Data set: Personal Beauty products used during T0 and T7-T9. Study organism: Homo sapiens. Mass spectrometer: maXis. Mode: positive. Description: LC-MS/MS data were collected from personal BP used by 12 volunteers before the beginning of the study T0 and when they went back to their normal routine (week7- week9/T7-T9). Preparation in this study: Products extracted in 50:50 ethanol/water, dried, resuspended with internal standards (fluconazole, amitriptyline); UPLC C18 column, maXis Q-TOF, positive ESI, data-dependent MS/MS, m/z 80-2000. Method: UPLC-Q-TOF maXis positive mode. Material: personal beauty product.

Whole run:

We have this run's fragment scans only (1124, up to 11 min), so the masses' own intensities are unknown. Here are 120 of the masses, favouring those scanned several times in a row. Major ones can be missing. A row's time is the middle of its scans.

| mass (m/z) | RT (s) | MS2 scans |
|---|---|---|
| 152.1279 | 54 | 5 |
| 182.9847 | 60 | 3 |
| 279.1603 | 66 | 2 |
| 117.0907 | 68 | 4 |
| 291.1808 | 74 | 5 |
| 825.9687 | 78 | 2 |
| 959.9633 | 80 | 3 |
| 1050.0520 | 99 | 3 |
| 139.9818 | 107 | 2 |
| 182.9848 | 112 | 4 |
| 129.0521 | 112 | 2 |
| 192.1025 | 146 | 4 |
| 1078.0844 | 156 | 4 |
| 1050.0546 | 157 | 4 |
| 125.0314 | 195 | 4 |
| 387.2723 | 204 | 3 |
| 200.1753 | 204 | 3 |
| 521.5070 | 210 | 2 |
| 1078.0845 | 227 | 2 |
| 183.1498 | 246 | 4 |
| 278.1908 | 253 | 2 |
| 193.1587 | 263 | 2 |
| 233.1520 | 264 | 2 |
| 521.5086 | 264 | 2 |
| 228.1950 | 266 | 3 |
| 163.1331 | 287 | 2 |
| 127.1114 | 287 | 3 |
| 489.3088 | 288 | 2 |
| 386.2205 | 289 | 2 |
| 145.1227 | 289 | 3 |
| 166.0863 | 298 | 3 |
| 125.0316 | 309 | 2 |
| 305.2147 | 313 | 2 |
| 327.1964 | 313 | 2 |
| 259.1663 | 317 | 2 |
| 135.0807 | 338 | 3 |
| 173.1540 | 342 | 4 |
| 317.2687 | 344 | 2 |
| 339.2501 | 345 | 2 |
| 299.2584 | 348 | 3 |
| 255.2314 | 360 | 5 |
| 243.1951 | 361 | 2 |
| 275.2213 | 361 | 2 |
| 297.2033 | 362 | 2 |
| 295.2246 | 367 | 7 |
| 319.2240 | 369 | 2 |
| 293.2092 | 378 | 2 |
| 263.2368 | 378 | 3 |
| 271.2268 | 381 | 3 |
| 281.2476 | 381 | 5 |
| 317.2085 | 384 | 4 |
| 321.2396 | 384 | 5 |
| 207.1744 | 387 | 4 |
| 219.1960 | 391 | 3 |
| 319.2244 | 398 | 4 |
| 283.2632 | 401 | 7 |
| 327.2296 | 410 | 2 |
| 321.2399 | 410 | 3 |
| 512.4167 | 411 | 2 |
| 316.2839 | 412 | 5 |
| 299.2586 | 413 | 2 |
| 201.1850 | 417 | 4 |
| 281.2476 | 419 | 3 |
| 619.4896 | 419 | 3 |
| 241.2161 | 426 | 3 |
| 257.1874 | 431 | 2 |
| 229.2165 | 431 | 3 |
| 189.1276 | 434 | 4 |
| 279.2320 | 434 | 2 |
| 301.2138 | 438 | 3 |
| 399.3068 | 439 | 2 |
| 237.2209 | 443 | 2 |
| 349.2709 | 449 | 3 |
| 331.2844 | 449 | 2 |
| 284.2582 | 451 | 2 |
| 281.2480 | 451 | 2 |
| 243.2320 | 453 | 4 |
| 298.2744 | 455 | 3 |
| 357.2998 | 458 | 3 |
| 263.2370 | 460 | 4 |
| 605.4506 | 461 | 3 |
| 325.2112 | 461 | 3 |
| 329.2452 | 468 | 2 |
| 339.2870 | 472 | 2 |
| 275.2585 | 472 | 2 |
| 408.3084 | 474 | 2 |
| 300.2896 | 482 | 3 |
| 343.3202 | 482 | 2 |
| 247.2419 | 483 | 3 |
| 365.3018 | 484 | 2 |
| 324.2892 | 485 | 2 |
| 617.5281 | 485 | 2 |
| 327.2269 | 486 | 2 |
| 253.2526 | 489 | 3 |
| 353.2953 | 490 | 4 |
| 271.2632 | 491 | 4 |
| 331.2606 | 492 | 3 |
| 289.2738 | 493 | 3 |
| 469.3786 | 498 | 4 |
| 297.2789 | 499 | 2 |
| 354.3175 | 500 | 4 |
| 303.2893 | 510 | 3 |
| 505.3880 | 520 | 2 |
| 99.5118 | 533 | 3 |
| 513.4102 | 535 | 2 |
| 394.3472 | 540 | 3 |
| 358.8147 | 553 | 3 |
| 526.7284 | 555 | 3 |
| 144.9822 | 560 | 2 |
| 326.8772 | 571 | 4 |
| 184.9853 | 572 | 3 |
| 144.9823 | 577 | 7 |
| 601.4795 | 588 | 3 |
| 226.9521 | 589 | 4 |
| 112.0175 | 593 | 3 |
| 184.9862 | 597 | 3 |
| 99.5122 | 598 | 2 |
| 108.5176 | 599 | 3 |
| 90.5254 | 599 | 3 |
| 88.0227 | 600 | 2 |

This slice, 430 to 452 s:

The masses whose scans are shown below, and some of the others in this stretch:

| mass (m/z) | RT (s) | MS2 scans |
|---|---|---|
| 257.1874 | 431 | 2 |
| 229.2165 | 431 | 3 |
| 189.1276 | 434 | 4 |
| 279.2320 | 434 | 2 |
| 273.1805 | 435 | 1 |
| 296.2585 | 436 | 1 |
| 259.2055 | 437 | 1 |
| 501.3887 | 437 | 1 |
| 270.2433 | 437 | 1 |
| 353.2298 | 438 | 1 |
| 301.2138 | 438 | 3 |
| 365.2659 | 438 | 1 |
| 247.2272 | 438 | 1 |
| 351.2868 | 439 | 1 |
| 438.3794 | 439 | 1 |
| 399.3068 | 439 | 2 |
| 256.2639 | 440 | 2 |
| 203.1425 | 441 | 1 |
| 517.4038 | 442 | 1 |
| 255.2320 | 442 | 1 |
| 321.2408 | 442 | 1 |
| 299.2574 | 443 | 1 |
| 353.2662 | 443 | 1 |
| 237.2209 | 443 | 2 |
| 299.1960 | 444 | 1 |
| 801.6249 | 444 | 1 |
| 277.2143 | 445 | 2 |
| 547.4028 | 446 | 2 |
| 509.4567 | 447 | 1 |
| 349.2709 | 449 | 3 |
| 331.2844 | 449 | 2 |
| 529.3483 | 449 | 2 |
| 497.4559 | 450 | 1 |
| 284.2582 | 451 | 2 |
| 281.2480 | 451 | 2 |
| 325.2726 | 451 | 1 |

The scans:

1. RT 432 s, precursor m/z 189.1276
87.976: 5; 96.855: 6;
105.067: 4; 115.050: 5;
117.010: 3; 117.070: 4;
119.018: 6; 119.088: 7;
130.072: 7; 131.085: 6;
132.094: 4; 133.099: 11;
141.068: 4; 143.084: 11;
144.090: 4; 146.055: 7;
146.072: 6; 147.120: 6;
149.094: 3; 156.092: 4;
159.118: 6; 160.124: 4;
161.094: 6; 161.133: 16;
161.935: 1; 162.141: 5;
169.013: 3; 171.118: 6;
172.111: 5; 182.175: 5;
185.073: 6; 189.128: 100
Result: Tentative composition C13H17O+.

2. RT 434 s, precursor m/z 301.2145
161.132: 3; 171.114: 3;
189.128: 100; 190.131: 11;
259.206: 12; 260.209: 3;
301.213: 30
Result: Ion formula C18H30NaO2+; adduct and structure open. Another ion of the same compound would help confirm this. (p = 0.98).
Fragment ions: 189.128 C13H17O+; 259.206 C18H27O+; 301.213 precursor

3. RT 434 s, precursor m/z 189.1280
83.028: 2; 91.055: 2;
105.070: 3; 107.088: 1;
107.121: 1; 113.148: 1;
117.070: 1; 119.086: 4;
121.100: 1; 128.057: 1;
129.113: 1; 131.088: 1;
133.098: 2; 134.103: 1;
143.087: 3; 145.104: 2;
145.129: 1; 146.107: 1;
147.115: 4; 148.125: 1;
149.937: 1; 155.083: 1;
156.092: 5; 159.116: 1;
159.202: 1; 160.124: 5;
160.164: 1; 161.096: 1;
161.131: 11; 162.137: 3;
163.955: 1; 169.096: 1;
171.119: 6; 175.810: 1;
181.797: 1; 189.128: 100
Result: Ion formula C13H17O+; adduct and structure open. A better scan would help confirm this.

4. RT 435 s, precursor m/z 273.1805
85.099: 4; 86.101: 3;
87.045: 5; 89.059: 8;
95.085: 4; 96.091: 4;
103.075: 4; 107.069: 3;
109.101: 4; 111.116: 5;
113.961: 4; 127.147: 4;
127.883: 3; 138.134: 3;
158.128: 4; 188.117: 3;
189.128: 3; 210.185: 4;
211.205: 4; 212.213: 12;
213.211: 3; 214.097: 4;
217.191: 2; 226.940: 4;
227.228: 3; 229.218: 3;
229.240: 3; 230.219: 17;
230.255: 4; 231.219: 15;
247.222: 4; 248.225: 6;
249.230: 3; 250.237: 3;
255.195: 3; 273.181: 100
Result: Small ions: 111.116 C8H15+, 109.101 C8H13+, 107.069 C4H11O3+, 89.059 C4H9O2+, 87.045 C4H7O2+. Formula: undetermined. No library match.

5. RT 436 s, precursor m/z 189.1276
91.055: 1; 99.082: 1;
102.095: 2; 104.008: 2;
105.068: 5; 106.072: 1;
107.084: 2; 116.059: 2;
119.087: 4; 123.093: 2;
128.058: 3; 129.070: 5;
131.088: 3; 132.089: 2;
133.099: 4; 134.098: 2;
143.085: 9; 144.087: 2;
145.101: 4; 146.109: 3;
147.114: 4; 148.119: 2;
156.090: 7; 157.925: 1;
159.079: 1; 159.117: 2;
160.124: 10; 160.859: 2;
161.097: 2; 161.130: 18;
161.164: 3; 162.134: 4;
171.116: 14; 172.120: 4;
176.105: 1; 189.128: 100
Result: Ion formula C13H17O+; adduct and structure open. A better scan would help confirm this.

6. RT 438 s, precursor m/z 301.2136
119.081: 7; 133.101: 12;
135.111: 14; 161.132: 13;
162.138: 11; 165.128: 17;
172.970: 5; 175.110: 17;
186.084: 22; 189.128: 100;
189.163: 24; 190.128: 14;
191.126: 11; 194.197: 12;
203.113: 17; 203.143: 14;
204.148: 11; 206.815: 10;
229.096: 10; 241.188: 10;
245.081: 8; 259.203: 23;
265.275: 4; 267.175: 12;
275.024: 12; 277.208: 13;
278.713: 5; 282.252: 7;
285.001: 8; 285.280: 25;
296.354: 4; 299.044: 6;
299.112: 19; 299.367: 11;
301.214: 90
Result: Ion formula C18H30NaO2+; adduct and structure open. Another ion of the same compound would help confirm this. (p = 0.98).
Fragment ions: 133.101 C10H13+; 161.132 C12H17+; 165.128 C11H17O+; 189.128 C13H17O+; 189.163 C14H21+; 203.143 C14H19O+; 259.203 C16H28NaO+ (loss of C2H2O); 301.214 precursor

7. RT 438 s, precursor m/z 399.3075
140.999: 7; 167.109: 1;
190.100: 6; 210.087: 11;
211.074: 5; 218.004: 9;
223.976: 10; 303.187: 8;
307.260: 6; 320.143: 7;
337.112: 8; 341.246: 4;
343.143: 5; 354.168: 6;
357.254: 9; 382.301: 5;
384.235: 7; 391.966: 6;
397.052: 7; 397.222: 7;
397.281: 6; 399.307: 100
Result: Ion formula C21H44NaO5+; adduct and structure open. Another ion of the same compound would help confirm this.

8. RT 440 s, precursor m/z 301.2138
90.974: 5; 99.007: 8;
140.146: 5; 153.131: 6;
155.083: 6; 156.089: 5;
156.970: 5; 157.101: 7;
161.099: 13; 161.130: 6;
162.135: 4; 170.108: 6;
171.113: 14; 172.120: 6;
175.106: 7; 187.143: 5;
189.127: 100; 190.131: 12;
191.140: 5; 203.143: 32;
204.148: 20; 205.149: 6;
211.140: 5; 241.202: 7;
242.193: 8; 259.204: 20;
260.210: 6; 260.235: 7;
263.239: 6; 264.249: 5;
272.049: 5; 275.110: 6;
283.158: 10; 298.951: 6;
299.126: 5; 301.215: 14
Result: Ion formula C18H30NaO2+; adduct and structure open. Another ion of the same compound would help confirm this. (p = 0.98).
Fragment ions: 157.101 C12H13+; 189.127 C13H17O+; 191.140 C11H20NaO+; 203.143 C14H19O+; 259.204 C16H28NaO+ (loss of C2H2O); 301.215 precursor

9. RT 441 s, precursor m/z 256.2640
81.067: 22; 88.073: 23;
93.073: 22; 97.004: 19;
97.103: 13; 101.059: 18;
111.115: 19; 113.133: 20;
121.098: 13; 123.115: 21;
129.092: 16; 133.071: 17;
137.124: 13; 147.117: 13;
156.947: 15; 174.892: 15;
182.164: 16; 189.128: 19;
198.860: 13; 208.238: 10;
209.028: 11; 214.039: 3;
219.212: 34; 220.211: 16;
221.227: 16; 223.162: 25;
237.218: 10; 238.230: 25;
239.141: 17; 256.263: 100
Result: Tentative composition C16H34NO+. Much of the strong signal is not assigned to this ion.

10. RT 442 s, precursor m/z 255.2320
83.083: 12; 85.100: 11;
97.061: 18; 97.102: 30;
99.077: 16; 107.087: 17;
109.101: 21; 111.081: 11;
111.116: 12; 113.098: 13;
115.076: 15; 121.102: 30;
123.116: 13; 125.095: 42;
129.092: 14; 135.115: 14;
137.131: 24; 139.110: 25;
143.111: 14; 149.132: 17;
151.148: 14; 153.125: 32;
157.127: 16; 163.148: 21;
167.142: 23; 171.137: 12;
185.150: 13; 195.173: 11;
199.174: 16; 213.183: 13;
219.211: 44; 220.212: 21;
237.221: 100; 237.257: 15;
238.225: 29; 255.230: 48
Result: Ion formula C16H31O2+; adduct and structure open. (p = 1.00).
Fragment ions: 85.100 C6H13+; 97.102 C7H13+; 107.087 C8H11+; 109.101 C8H13+; 111.081 C7H11O+; 111.116 C8H15+; 115.076 C6H11O2+; 121.102 C9H13+; 123.116 C9H15+; 125.095 C8H13O+; 129.092 C7H13O2+; 139.110 C9H15O+; 151.148 C11H19+; 167.142 C11H19O+ (loss of C5H12O); 171.137 C10H19O2+ (loss of C6H12); 195.173 C13H23O+ (loss of C3H8O); 219.211 C16H27+ (loss of 2 H2O); 237.221 C16H29O+ (loss of H2O); 255.230 precursor

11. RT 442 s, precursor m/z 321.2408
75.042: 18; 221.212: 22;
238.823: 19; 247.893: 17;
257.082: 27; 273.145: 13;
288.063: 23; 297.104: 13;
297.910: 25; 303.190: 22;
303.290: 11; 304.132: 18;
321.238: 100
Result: Ion formula C18H34NaO3+; adduct and structure open. Another ion of the same compound would help confirm this.

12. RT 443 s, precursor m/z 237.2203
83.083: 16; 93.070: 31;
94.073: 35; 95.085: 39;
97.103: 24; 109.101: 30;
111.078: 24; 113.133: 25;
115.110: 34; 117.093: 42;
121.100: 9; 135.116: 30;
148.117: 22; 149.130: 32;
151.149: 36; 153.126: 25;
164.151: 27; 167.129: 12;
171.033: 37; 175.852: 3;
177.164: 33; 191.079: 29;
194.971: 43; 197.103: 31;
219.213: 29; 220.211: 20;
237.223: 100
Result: Tentative composition C16H29O+. Much of the strong signal is not assigned to this ion.

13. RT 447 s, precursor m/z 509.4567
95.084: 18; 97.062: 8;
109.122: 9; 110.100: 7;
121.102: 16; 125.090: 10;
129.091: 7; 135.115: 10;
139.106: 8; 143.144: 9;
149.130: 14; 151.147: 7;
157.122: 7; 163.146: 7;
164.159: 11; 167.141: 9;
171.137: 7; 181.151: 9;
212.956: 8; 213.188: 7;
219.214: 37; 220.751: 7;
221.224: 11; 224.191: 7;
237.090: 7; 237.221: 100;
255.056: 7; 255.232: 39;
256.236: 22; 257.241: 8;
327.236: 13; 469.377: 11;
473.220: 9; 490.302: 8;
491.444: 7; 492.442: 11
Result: Ion formula C32H61O4+; adduct and structure open. (p = 0.91). Likely class: Fatty Acyls.
Fragment ions: 95.084 C7H11+; 121.102 C9H13+; 129.091 C7H13O2+; 135.115 C10H15+; 143.144 C9H19O+; 151.147 C11H19+; 157.122 C9H17O2+; 171.137 C10H19O2+; 237.221 C16H29O+; 255.232 C16H31O2+; 491.444 C32H59O3+ (loss of H2O)

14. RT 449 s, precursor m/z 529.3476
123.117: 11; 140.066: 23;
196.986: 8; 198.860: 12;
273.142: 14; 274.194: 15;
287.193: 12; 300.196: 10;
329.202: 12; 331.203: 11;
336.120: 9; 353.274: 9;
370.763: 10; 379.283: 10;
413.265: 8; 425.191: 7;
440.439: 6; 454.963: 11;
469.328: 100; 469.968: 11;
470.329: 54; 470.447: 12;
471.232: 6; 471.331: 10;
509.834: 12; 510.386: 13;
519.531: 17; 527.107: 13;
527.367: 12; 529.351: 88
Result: Neutral losses: C2H4O2 to 469.328. Small ions: 123.117 C9H15+. Formula: undetermined. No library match.

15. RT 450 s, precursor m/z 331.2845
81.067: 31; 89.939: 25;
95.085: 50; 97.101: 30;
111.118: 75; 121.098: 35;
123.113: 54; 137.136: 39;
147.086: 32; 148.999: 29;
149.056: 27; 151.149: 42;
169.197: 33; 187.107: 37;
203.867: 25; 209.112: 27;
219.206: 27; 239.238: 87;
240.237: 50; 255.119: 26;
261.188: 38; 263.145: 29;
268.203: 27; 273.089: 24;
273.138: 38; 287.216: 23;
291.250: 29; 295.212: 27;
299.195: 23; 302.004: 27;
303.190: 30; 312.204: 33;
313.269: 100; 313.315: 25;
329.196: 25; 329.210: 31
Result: Tentative composition C19H39O4+. Much of the strong signal is not assigned to this ion.

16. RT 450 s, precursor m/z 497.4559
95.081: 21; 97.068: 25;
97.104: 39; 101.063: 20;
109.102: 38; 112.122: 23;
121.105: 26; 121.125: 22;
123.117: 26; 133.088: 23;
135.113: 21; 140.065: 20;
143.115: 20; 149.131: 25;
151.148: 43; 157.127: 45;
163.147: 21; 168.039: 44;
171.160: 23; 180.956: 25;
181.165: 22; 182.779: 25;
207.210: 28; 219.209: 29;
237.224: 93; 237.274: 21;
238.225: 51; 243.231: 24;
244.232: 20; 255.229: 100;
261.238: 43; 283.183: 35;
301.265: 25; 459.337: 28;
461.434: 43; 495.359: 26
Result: Tentative composition C31H61O4+. Much of the strong signal is not assigned to this ion.

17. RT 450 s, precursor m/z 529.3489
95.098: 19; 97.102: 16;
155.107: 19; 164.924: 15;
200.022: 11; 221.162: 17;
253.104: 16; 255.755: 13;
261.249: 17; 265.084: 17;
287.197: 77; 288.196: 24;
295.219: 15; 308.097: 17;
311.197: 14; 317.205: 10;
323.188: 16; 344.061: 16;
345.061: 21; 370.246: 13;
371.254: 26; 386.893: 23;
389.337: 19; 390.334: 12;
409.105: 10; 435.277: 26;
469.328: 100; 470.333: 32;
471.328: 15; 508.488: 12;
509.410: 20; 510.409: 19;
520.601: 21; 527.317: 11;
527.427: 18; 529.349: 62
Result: Neutral losses: C2H4O2 to 469.328. Small ions: 155.107 C9H15O2+, 97.102 C7H13+. Formula: undetermined. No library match.

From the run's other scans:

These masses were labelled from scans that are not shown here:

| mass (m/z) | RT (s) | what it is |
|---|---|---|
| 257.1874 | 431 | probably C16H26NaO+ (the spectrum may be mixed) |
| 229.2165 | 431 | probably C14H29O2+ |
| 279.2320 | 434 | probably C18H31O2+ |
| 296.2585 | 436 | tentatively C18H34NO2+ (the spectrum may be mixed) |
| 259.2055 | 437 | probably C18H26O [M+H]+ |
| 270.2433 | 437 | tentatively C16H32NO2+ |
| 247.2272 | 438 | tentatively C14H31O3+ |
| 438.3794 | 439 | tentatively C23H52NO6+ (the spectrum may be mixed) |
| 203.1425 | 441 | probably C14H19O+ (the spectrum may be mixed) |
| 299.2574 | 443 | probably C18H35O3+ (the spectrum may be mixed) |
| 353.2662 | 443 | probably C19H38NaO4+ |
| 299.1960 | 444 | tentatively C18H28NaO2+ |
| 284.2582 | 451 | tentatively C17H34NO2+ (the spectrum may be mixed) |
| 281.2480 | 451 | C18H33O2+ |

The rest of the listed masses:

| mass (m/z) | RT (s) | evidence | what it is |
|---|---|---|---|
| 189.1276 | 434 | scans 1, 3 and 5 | tentatively C13H17O+ |
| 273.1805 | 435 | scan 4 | unlabelled |
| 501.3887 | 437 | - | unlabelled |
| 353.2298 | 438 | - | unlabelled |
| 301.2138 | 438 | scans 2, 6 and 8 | probably C18H30NaO2+ |
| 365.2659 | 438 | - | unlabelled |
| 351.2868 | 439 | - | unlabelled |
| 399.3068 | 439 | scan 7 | probably C21H44NaO5+ |
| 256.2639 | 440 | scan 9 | tentatively C16H34NO+ (the spectrum may be mixed) |
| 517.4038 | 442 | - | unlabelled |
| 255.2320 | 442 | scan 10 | C16H31O2+ |
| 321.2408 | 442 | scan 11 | probably C18H34NaO3+ |
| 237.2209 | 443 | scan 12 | tentatively C16H29O+ (the spectrum may be mixed) |
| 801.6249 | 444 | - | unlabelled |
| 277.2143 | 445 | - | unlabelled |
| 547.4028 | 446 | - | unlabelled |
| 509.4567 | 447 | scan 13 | C32H61O4+ |
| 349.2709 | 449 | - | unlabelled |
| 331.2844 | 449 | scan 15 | tentatively C19H39O4+ (the spectrum may be mixed) |
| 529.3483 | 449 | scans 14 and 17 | unlabelled |
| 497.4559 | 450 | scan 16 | tentatively C31H61O4+ (the spectrum may be mixed) |
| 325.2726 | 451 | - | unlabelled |